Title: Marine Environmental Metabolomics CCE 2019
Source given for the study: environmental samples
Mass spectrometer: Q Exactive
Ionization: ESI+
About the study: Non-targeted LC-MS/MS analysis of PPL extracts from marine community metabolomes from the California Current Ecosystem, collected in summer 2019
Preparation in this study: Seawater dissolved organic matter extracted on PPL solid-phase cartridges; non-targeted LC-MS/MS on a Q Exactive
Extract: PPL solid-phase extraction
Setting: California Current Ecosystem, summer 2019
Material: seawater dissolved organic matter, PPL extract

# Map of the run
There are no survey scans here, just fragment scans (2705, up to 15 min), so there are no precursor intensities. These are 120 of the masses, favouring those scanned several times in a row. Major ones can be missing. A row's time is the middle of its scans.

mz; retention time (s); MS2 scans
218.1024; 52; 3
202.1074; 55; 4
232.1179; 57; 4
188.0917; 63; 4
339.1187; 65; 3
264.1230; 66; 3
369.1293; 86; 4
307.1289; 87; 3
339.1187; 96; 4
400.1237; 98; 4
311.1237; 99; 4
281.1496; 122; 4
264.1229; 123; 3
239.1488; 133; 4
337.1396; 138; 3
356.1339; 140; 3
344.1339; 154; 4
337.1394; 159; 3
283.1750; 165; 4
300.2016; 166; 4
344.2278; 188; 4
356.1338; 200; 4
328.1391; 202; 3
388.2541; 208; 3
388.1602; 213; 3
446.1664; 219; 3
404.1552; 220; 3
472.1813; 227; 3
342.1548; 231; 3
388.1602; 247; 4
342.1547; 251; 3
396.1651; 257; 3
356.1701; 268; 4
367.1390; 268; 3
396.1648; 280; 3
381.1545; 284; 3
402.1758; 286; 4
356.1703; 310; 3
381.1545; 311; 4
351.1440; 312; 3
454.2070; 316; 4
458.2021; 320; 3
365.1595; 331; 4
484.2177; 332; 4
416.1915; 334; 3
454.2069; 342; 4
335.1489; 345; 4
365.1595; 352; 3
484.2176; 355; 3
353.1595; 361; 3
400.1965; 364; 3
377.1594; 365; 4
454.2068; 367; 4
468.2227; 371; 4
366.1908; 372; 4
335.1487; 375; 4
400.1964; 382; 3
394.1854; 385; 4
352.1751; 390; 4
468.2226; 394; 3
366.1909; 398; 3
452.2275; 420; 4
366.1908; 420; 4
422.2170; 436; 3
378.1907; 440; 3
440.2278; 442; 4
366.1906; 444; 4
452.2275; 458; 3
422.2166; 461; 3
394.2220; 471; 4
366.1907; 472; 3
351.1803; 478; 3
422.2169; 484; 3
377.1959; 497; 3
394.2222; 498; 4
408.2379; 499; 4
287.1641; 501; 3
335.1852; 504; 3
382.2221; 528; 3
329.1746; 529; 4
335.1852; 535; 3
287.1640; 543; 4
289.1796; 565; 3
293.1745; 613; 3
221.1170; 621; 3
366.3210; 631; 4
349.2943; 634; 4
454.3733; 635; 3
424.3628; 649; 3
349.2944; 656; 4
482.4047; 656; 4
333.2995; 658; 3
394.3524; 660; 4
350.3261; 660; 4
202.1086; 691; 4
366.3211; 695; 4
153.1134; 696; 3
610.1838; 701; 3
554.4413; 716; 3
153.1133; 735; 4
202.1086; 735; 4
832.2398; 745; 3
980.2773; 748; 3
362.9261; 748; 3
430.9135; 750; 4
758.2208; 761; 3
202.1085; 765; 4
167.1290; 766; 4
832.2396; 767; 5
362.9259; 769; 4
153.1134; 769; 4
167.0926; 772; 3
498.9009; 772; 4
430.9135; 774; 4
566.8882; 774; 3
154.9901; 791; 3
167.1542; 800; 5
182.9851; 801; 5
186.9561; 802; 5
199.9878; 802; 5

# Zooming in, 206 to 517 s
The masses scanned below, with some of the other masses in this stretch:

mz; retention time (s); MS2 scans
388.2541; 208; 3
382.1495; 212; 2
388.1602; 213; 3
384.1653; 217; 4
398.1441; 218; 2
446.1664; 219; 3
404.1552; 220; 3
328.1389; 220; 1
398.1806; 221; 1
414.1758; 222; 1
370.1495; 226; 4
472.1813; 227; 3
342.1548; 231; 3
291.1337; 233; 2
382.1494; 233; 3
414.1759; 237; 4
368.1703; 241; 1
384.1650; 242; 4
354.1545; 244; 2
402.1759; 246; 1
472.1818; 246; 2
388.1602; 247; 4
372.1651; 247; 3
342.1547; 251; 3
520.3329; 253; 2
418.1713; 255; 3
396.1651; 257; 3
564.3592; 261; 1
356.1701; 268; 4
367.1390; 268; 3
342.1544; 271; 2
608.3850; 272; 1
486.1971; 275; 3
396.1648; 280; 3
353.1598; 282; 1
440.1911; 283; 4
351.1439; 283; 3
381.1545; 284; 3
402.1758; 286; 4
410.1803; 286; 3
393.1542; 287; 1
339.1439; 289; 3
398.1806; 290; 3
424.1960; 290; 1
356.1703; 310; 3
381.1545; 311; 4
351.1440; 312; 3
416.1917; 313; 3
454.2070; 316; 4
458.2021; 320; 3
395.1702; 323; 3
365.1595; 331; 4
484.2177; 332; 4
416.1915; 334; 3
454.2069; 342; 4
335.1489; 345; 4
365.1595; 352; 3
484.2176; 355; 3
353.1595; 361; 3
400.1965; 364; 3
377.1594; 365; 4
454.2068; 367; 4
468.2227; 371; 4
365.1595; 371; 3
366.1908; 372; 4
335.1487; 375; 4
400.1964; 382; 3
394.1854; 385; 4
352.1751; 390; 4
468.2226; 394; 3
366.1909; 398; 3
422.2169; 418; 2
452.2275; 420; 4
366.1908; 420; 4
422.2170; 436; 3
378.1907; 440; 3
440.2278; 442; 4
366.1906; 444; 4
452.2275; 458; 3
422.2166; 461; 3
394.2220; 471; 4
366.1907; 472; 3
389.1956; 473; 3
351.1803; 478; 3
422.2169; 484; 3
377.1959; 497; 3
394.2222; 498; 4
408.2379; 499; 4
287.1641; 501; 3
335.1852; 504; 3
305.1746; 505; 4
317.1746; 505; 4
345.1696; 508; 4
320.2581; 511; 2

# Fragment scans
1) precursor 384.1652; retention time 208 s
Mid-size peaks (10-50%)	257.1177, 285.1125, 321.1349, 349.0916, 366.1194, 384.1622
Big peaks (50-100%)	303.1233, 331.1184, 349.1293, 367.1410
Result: The ion is C18H26NO8+. (p = 1.00).
Fragment ions:
- 257.1177 C16H17O3+
- 285.1125 C17H17O4+
- 303.1233 C17H19O5+
- 321.1349 C17H21O6+ (CH5NO2 lost)
- 331.1184 C18H19O6+ (2 H2O + NH3 lost)
- 349.1293 C18H21O7+ (H2O + NH3 lost)
- 367.1410 C18H23O8+ (NH3 lost)
- 384.1622 C18H26NO8+ precursor

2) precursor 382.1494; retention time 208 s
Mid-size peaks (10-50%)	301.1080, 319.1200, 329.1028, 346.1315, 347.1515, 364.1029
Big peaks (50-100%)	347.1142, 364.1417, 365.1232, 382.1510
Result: The ion is C18H24NO8+. (p = 0.98).
Fragment ions:
- 301.1080 C17H17O5+
- 329.1028 C18H17O6+ (2 H2O + NH3 lost)
- 347.1142 C18H19O7+ (H2O + NH3 lost)
- 365.1232 C18H21O8+ (NH3 lost)
- 382.1510 C18H24NO8+ precursor

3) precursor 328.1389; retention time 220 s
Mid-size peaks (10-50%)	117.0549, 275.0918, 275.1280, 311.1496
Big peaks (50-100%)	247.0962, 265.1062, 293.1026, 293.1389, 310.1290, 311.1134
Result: The ion is C15H22NO7+. (p = 1.00).
Fragment ions:
- 117.0549 C5H9O3+
- 275.0918 C15H15O5+ (2 H2O + NH3 lost)
- 293.1026 C15H17O6+ (H2O + NH3 lost)
- 310.1290 C15H20NO6+ (H2O lost)
- 311.1134 C15H19O7+ (NH3 lost)

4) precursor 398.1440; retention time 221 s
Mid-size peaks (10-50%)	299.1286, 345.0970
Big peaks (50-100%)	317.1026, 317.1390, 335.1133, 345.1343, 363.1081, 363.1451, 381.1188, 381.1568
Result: The ion is C18H24NO9+. (p = 0.95).
Fragment ions:
- 317.1026 C17H17O6+
- 335.1133 C17H19O7+ (CH5NO2 lost)
- 345.0970 C18H17O7+ (2 H2O + NH3 lost)
- 363.1081 C18H19O8+ (H2O + NH3 lost)
- 381.1188 C18H21O9+ (NH3 lost)

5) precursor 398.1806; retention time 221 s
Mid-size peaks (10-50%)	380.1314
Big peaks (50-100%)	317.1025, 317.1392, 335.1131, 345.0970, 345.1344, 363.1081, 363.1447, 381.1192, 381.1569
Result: Ion C19H28NO8+, likely [M+NH4]+ of C19H24O8; structure open. (p = 0.98).
Fragment ions:
- 317.1025 C17H17O6+
- 317.1392 C18H21O5+
- 335.1131 C17H19O7+
- 345.1344 C19H21O6+ (2 H2O + NH3 lost)
- 363.1447 C19H23O7+ (H2O + NH3 lost)
- 381.1569 C19H25O8+ (NH3 lost)

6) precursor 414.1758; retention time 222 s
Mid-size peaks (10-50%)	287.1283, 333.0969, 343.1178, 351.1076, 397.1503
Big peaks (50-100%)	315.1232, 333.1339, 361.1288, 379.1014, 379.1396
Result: Ion C19H28NO9+, likely [M+NH4]+ of C19H24O9; structure open. (p = 0.98).
Fragment ions:
- 287.1283 C17H19O4+
- 315.1232 C18H19O5+
- 333.0969 C17H17O7+
- 333.1339 C18H21O6+
- 343.1178 C19H19O6+
- 351.1076 C17H19O8+
- 361.1288 C19H21O7+ (2 H2O + NH3 lost)
- 379.1396 C19H23O8+ (H2O + NH3 lost)
- 397.1503 C19H25O9+ (NH3 lost)

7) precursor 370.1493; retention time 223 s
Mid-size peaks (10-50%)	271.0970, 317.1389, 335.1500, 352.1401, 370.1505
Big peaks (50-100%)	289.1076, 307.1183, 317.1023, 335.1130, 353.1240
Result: The ion is C17H24NO8+. (p = 0.99).
Fragment ions:
- 271.0970 C16H15O4+
- 289.1076 C16H17O5+
- 307.1183 C16H19O6+ (CH5NO2 lost)
- 317.1023 C17H17O6+ (2 H2O + NH3 lost)
- 335.1130 C17H19O7+ (H2O + NH3 lost)
- 352.1401 C17H22NO7+ (H2O lost)
- 353.1240 C17H21O8+ (NH3 lost)
- 370.1505 C17H24NO8+ precursor

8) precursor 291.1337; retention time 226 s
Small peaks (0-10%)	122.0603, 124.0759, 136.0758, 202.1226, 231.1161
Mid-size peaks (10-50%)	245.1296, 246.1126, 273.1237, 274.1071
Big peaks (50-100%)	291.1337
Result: The ion is C15H19N2O4+. (p = 1.00).
Fragment ions:
- 122.0603 C7H8NO+ (C8H11NO3 lost)
- 124.0759 C7H10NO+ (C8H9NO3 lost)
- 136.0758 C8H10NO+ (C7H9NO3 lost)
- 202.1226 C13H16NO+ (C2H3NO3 lost)
- 245.1296 C14H17N2O2+ (CH2O2 lost)
- 246.1126 C14H16NO3+ (CH3NO lost)
- 273.1237 C15H17N2O3+ (H2O lost)
- 291.1337 C15H19N2O4+ precursor

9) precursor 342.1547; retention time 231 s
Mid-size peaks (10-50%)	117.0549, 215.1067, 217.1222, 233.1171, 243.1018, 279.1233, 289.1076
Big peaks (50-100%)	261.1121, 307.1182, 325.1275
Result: Ion C16H24NO7+, likely [M+NH4]+ of C16H20O7; structure open. (p = 0.96).
Fragment ions:
- 117.0549 C5H9O3+
- 215.1067 C14H15O2+
- 217.1222 C14H17O2+ (C2H7NO5 lost)
- 233.1171 C14H17O3+ (C2H7NO4 lost)
- 243.1018 C15H15O3+
- 261.1121 C15H17O4+
- 279.1233 C15H19O5+ (CH5NO2 lost)
- 289.1076 C16H17O5+ (2 H2O + NH3 lost)
- 307.1182 C16H19O6+ (H2O + NH3 lost)

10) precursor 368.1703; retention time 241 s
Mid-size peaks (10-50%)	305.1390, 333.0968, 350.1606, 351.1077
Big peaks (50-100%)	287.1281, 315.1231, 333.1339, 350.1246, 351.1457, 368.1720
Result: The ion is C18H26NO7+. (p = 1.00).
Fragment ions:
- 287.1281 C17H19O4+
- 305.1390 C17H21O5+ (CH5NO2 lost)
- 315.1231 C18H19O5+ (2 H2O + NH3 lost)
- 333.1339 C18H21O6+ (H2O + NH3 lost)
- 350.1606 C18H24NO6+ (H2O lost)
- 351.1457 C18H23O7+ (NH3 lost)
- 368.1720 C18H26NO7+ precursor

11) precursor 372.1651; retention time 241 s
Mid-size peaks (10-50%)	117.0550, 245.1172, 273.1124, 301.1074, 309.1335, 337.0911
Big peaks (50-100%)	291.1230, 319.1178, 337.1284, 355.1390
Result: Ion C17H26NO8+, likely [M+NH4]+ of C17H22O8; structure open. (p = 0.96).
Fragment ions:
- 117.0550 C5H9O3+
- 245.1172 C15H17O3+
- 273.1124 C16H17O4+
- 291.1230 C16H19O5+
- 301.1074 C17H17O5+
- 309.1335 C16H21O6+ (CH5NO2 lost)
- 319.1178 C17H19O6+ (2 H2O + NH3 lost)
- 337.1284 C17H21O7+ (H2O + NH3 lost)
- 355.1390 C17H23O8+ (NH3 lost)

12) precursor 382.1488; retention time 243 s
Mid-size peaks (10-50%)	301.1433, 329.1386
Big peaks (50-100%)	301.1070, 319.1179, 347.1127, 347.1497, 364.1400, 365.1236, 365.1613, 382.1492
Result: The ion is C18H24NO8+. (p = 1.00).
Fragment ions:
- 319.1179 C17H19O6+ (CH5NO2 lost)
- 347.1127 C18H19O7+ (H2O + NH3 lost)
- 364.1400 C18H22NO7+ (H2O lost)
- 365.1236 C18H21O8+ (NH3 lost)
- 382.1492 C18H24NO8+ precursor

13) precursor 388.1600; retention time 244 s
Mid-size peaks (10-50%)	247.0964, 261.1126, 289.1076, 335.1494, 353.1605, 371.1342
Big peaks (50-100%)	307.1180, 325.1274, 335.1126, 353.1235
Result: Ion C17H26NO9+, likely [M+NH4]+ of C17H22O9; structure open. (p = 0.99).
Fragment ions:
- 247.0964 C14H15O4+
- 261.1126 C15H17O4+
- 289.1076 C16H17O5+
- 307.1180 C16H19O6+
- 335.1126 C17H19O7+ (2 H2O + NH3 lost)
- 353.1235 C17H21O8+ (H2O + NH3 lost)
- 371.1342 C17H23O9+ (NH3 lost)

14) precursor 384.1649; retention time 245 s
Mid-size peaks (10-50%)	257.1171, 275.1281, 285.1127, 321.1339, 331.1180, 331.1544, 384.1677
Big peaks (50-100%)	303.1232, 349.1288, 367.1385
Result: Ion C18H26NO8+, likely [M+NH4]+ of C18H22O8; structure open. (p = 0.97).
Fragment ions:
- 275.1281 C16H19O4+ (C2H7NO4 lost)
- 285.1127 C17H17O4+
- 303.1232 C17H19O5+
- 321.1339 C17H21O6+ (CH5NO2 lost)
- 331.1180 C18H19O6+ (2 H2O + NH3 lost)
- 349.1288 C18H21O7+ (H2O + NH3 lost)
- 384.1677 C18H26NO8+ precursor

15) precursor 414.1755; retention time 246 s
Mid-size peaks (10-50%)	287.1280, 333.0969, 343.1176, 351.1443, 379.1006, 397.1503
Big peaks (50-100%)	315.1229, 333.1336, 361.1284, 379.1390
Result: Ion C19H28NO9+, likely [M+NH4]+ of C19H24O9; structure open. (p = 0.98).
Fragment ions:
- 287.1280 C17H19O4+
- 315.1229 C18H19O5+
- 333.0969 C17H17O7+
- 333.1336 C18H21O6+
- 343.1176 C19H19O6+
- 351.1443 C18H23O7+ (CH5NO2 lost)
- 361.1284 C19H21O7+ (2 H2O + NH3 lost)
- 379.1390 C19H23O8+ (H2O + NH3 lost)
- 397.1503 C19H25O9+ (NH3 lost)

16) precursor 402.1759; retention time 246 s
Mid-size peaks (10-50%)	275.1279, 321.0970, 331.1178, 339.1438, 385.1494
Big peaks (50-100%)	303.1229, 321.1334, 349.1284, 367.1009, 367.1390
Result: Ion C18H28NO9+, likely [M+NH4]+ of C18H24O9; structure open. (p = 0.99).
Fragment ions:
- 275.1279 C16H19O4+
- 303.1229 C17H19O5+
- 321.0970 C16H17O7+
- 321.1334 C17H21O6+
- 331.1178 C18H19O6+
- 339.1438 C17H23O7+ (CH5NO2 lost)
- 349.1284 C18H21O7+ (2 H2O + NH3 lost)
- 367.1390 C18H23O8+ (H2O + NH3 lost)
- 385.1494 C18H25O9+ (NH3 lost)

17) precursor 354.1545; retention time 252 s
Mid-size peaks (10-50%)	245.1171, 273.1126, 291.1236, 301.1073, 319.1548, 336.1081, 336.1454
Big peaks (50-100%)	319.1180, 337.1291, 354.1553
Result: The ion is C17H24NO7+. (p = 1.00).
Fragment ions:
- 245.1171 C15H17O3+ (C2H7NO4 lost)
- 273.1126 C16H17O4+
- 291.1236 C16H19O5+ (CH5NO2 lost)
- 301.1073 C17H17O5+ (2 H2O + NH3 lost)
- 319.1180 C17H19O6+ (H2O + NH3 lost)
- 336.1454 C17H22NO6+ (H2O lost)
- 337.1291 C17H21O7+ (NH3 lost)
- 354.1553 C17H24NO7+ precursor

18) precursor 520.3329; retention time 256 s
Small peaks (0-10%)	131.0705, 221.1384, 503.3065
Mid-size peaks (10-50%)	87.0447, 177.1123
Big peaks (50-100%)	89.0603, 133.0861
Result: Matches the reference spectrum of undecaethylene glycol. Formula C22H46O12, ion [M+NH4]+, structure O(CCOCCOCCOCCO)CCOCCOCCOCCOCCOCCOCCO.
Fragment ions:
- 87.0447 C4H7O2+
- 89.0603 C4H9O2+ from *CCOCCO
- 131.0705 C6H11O3+
- 133.0861 C6H13O3+ from *CCOCCOCCO
- 177.1123 C8H17O4+ from *CCOCCOCCOCCO
- 221.1384 C10H21O5+ from *CCOCCOCCOCCOCCO
- 503.3065 C22H47O12+ (NH3 lost)

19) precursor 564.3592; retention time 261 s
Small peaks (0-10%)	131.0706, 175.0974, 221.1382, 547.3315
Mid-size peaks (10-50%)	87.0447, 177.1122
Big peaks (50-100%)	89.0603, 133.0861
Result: [M+NH4]+ of dodecaethylene glycol (C24H50O13); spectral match. OCCOCCOCCOCCOCCOCCOCCOCCOCCOCCOCCOCCO.
Fragment ions:
- 87.0447 C4H7O2+
- 89.0603 C4H9O2+ from *CCOCCO
- 131.0706 C6H11O3+
- 133.0861 C6H13O3+ from *CCOCCOCCO
- 175.0974 C8H15O4+
- 177.1122 C8H17O4+ from *CCOCCOCCOCCO
- 221.1382 C10H21O5+ from *CCOCCOCCOCCOCCO

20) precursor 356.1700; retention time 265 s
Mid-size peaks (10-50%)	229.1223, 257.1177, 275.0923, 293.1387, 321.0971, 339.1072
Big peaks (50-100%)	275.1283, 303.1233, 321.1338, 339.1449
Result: The ion is C17H26NO7+. (p = 1.00).
Fragment ions:
- 229.1223 C15H17O2+
- 257.1177 C16H17O3+
- 275.0923 C15H15O5+
- 275.1283 C16H19O4+
- 293.1387 C16H21O5+ (CH5NO2 lost)
- 303.1233 C17H19O5+ (2 H2O + NH3 lost)
- 321.1338 C17H21O6+ (H2O + NH3 lost)
- 339.1449 C17H23O7+ (NH3 lost)

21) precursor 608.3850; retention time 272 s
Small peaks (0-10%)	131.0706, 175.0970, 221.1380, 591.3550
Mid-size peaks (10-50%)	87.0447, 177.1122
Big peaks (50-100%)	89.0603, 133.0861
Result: C26H54O14, [M+NH4]+: HO-PEG13-OH or an isomer (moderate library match). OCCOCCOCCOCCOCCOCCOCCOCCOCCOCCOCCOCCOCCO.
Fragment ions:
- 87.0447 C4H7O2+
- 89.0603 C4H9O2+
- 133.0861 C6H13O3+
- 177.1122 C8H17O4+

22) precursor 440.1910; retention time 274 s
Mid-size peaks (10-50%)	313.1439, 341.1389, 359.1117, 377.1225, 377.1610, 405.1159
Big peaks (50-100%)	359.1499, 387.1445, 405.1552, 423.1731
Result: Ion C21H30NO9+, likely [M+NH4]+ of C21H26O9; structure open. (p = 0.95).
Fragment ions:
- 313.1439 C19H21O4+
- 341.1389 C20H21O5+
- 359.1499 C20H23O6+
- 377.1610 C20H25O7+ (CH5NO2 lost)
- 387.1445 C21H23O7+ (2 H2O + NH3 lost)
- 405.1552 C21H25O8+ (H2O + NH3 lost)

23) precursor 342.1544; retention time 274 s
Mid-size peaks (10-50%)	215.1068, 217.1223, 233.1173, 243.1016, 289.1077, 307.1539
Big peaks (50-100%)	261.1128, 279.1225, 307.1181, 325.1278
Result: Ion C16H24NO7+, likely [M+NH4]+ of C16H20O7; structure open. (p = 0.98).
Fragment ions:
- 215.1068 C14H15O2+
- 217.1223 C14H17O2+ (C2H7NO5 lost)
- 233.1173 C14H17O3+ (C2H7NO4 lost)
- 243.1016 C15H15O3+
- 261.1128 C15H17O4+
- 289.1077 C16H17O5+ (2 H2O + NH3 lost)
- 307.1181 C16H19O6+ (H2O + NH3 lost)

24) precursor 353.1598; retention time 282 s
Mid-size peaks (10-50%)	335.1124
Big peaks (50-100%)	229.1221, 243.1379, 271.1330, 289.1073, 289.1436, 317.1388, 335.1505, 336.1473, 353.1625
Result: Ion C18H25O7+, likely [M+H]+ of C18H24O7; structure open. (p = 0.91).
Candidates for C18H24O7 [M+H]+, with the chance of each:
- CC(O)C1OC(=O)CC2C1CC1OC(=O)C3(C)C(O)C4OC4C2(C)C13 (in silico) 0.11
- CC(O)C1OC(=O)CC2C3(C)C(O)CCC4(C)C(=O)OC(C43)C3OC132 (in silico) 0.04
- C=C(C)C1C2OC(=O)C1C1(O)C3OC3C3(CCC(C)(O)O3)C1(C)C2O 0.03
- CC(O)C1OC(=O)CC2=C1C(O)C1OC(=O)C3(C)CCC(O)C2(C)C13 (in silico) 0.03
- something else 0.79
Fragment ions:
- 229.1221 C15H17O2+ (C3H8O5 lost)
- 243.1379 C16H19O2+ (C2H6O5 lost)
- 271.1330 C17H19O3+
- 289.1073 C16H17O5+
- 289.1436 C17H21O4+ (CH2O2 + H2O lost)
- 317.1388 C18H21O5+ (2 H2O lost)
- 335.1505 C18H23O6+ (H2O lost)
- 353.1625 C18H25O7+ precursor

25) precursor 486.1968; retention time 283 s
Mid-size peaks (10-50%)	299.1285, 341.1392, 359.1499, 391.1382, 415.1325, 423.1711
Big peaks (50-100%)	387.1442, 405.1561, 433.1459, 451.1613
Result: The ion is C22H32NO11+. (p = 1.00).
Fragment ions:
- 341.1392 C20H21O5+
- 359.1499 C20H23O6+
- 387.1442 C21H23O7+
- 405.1561 C21H25O8+
- 451.1613 C22H27O10+ (H2O + NH3 lost)

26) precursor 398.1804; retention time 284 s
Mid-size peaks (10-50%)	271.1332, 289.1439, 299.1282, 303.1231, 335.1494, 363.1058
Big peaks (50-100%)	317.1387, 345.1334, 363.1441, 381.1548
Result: Ion C19H28NO8+, likely [M+NH4]+ of C19H24O8; structure open. (p = 0.98).
Fragment ions:
- 271.1332 C17H19O3+
- 289.1439 C17H21O4+ (C2H7NO4 lost)
- 299.1282 C18H19O4+
- 303.1231 C17H19O5+
- 317.1387 C18H21O5+
- 335.1494 C18H23O6+ (CH5NO2 lost)
- 345.1334 C19H21O6+ (2 H2O + NH3 lost)
- 363.1441 C19H23O7+ (H2O + NH3 lost)
- 381.1548 C19H25O8+ (NH3 lost)

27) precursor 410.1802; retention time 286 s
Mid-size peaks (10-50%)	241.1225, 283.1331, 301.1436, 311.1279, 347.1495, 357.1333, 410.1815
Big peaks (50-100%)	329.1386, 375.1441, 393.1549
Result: Ion C20H28NO8+, likely [M+NH4]+ of C20H24O8; structure open. (p = 0.95).
Fragment ions:
- 241.1225 C16H17O2+ (C4H11NO6 lost)
- 283.1331 C18H19O3+
- 301.1436 C18H21O4+ (C2H7NO4 lost)
- 311.1279 C19H19O4+
- 329.1386 C19H21O5+
- 347.1495 C19H23O6+ (CH5NO2 lost)
- 357.1333 C20H21O6+ (2 H2O + NH3 lost)
- 375.1441 C20H23O7+ (H2O + NH3 lost)
- 393.1549 C20H25O8+ (NH3 lost)
- 410.1815 C20H28NO8+ precursor

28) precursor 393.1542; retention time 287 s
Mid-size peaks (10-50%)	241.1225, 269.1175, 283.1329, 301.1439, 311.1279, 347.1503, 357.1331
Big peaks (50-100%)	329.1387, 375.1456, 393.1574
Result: The ion is C20H25O8+. (p = 1.00).
Fragment ions:
- 241.1225 C16H17O2+ (C4H8O6 lost)
- 269.1175 C17H17O3+ (C3H8O5 lost)
- 283.1329 C18H19O3+ (C2H6O5 lost)
- 301.1439 C18H21O4+ (C2H4O4 lost)
- 311.1279 C19H19O4+
- 329.1387 C19H21O5+ (CH2O2 + H2O lost)
- 347.1503 C19H23O6+ (CH2O2 lost)
- 375.1456 C20H23O7+ (H2O lost)
- 393.1574 C20H25O8+ precursor

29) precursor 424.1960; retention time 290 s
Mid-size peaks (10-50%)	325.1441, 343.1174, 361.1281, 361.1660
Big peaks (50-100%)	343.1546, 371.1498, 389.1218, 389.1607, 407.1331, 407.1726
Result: Ion C21H30NO8+, likely [M+NH4]+ of C21H26O8; structure open. (p = 0.94).
Fragment ions:
- 325.1441 C20H21O4+
- 343.1546 C20H23O5+
- 361.1660 C20H25O6+ (CH5NO2 lost)
- 371.1498 C21H23O6+ (2 H2O + NH3 lost)
- 389.1607 C21H25O7+ (H2O + NH3 lost)
- 407.1726 C21H27O8+ (NH3 lost)

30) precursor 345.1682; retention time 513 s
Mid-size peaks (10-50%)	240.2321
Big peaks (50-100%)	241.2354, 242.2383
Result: Best ion formula, uncertain: C20H25O5+. This scan alone may not settle the call. Much of the strong signal is not assigned to this ion.

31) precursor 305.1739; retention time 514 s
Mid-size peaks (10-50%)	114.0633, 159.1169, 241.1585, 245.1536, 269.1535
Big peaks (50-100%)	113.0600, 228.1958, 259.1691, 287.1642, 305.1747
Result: The ion is C18H25O4+. (p = 1.00).
Fragment ions:
- 113.0600 C6H9O2+ (C12H16O2 lost)
- 159.1169 C12H15+ (C6H10O4 lost)
- 241.1585 C17H21O+ (CH2O2 + H2O lost)
- 245.1536 C16H21O2+ (C2H4O2 lost)
- 287.1642 C18H23O3+ (H2O lost)
- 305.1747 C18H25O4+ precursor

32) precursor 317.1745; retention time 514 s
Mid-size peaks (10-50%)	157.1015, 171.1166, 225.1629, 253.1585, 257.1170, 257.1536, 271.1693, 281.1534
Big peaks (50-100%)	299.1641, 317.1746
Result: Ion C19H25O4+, likely [M+H]+ of C19H24O4; structure open. (p = 0.74).
Fragment ions:
- 157.1015 C12H13+ (C7H12O4 lost)
- 171.1166 C13H15+ (C6H10O4 lost)
- 257.1536 C17H21O2+ (C2H4O2 lost)
- 271.1693 C18H23O2+ (CH2O2 lost)
- 317.1746 C19H25O4+ precursor

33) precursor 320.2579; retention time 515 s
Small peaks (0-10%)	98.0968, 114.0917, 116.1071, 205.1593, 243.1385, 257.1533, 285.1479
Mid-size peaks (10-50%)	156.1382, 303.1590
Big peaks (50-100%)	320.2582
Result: Ion C20H34NO2+, likely [M+H]+ of C20H33NO2; structure open. (p = 0.78).
Fragment ions:
- 98.0968 C6H12N+
- 114.0917 C6H12NO+
- 116.1071 C6H14NO+
- 156.1382 C9H18NO+ (C11H16O lost)
- 205.1593 C14H21O+ (C6H13NO lost)
- 320.2582 C20H34NO2+ precursor

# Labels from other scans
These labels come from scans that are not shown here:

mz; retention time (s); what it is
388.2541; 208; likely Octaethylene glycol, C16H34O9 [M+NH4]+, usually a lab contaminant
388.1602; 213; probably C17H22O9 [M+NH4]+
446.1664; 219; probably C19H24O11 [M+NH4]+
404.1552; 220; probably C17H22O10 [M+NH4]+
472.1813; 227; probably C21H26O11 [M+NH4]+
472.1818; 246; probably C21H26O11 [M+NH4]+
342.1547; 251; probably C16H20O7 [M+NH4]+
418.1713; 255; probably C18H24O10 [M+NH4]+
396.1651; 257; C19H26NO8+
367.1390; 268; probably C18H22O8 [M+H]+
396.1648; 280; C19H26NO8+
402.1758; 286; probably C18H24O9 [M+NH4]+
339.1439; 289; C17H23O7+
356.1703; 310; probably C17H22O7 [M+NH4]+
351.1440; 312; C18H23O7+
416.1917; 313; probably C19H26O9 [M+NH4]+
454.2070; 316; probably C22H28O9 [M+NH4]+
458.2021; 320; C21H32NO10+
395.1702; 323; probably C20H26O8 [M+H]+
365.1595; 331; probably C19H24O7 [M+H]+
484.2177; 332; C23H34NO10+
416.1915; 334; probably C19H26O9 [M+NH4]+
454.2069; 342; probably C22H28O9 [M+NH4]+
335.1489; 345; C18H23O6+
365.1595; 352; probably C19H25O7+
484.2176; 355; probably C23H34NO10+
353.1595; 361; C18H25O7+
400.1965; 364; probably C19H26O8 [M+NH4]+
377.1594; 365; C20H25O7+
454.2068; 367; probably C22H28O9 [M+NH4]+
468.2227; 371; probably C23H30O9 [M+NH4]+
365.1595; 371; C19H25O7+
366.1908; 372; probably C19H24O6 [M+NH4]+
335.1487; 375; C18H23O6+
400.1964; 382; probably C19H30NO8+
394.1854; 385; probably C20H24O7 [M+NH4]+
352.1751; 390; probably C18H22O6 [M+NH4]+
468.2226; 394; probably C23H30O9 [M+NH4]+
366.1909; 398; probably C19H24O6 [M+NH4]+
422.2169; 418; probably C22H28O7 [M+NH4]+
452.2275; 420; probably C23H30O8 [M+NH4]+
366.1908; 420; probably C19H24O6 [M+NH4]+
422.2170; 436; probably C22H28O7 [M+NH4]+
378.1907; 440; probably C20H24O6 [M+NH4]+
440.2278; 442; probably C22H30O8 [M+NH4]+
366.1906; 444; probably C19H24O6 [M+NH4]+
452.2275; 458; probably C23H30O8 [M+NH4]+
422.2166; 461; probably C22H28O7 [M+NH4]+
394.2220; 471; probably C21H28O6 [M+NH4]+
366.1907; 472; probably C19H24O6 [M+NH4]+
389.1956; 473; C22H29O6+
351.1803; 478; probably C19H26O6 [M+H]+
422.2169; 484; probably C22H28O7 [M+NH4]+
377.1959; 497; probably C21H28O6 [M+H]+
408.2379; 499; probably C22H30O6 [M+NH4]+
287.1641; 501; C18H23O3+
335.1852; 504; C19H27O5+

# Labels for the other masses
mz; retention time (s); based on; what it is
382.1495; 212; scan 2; C18H24NO8+
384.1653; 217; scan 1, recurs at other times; C18H26NO8+ (perhaps background, or a peak's tail)
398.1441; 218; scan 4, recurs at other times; C18H24NO9+ (perhaps background, or a peak's tail)
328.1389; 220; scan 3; C15H22NO7+
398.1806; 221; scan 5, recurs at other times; probably C19H24O8 [M+NH4]+ (perhaps background, or a peak's tail)
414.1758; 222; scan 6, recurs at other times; probably C19H24O9 [M+NH4]+ (perhaps background, or a peak's tail)
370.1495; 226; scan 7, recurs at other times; C17H24NO8+ (perhaps background, or a peak's tail)
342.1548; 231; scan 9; probably C16H20O7 [M+NH4]+
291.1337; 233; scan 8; C15H19N2O4+
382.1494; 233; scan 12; C18H24NO8+
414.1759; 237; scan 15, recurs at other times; probably C19H24O9 [M+NH4]+ (perhaps background, or a peak's tail)
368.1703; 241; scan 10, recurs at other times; C18H26NO7+ (perhaps background, or a peak's tail)
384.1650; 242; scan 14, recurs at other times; probably C18H22O8 [M+NH4]+ (perhaps background, or a peak's tail)
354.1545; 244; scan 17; C17H24NO7+
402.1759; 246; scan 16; probably C18H24O9 [M+NH4]+
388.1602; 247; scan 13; probably C17H22O9 [M+NH4]+
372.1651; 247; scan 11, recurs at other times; probably C17H22O8 [M+NH4]+ (perhaps background, or a peak's tail)
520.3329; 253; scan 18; putatively undecaethylene glycol, C22H46O12 [M+NH4]+, usually a lab contaminant
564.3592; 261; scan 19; putatively dodecaethylene glycol, C24H50O13 [M+NH4]+, usually a lab contaminant
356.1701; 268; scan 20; C17H26NO7+
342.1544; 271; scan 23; probably C16H20O7 [M+NH4]+
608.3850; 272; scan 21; tentatively HO-PEG13-OH or an isomer, C26H54O14 [M+NH4]+, usually a lab contaminant
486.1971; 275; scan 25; C22H32NO11+
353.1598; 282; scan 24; probably C18H24O7 [M+H]+
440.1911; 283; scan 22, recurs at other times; probably C21H26O9 [M+NH4]+ (perhaps background, or a peak's tail)
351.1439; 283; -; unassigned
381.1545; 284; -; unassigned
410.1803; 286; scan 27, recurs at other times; probably C20H24O8 [M+NH4]+ (perhaps background, or a peak's tail)
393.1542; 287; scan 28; C20H25O8+
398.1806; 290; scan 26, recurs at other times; probably C19H24O8 [M+NH4]+ (perhaps background, or a peak's tail)
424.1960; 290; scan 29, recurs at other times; probably C21H26O8 [M+NH4]+ (perhaps background, or a peak's tail)
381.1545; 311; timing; probably [M+H-H2O]+ of the molecule that gives 416.1917 (C19H26O9)
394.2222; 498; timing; probably [M+NH4]+ of the molecule that gives 377.1959 (C21H28O6)
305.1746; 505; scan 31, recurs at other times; C18H25O4+ (perhaps background, or a peak's tail)
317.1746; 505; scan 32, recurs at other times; probably C19H24O4 [M+H]+ (perhaps background, or a peak's tail)
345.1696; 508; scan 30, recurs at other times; tentatively C20H25O5+ (the spectrum may be mixed) (perhaps background, or a peak's tail)
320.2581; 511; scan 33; probably C20H33NO2 [M+H]+

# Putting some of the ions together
- At 313 s, 2 masses probably come from one molecule, C19H26O9: 416.1917 [M+NH4]+ and 381.1545 [M+H-H2O]+.
- At 497 s, 2 masses probably come from one molecule, C21H28O6: 377.1959 [M+H]+ and 394.2222 [M+NH4]+.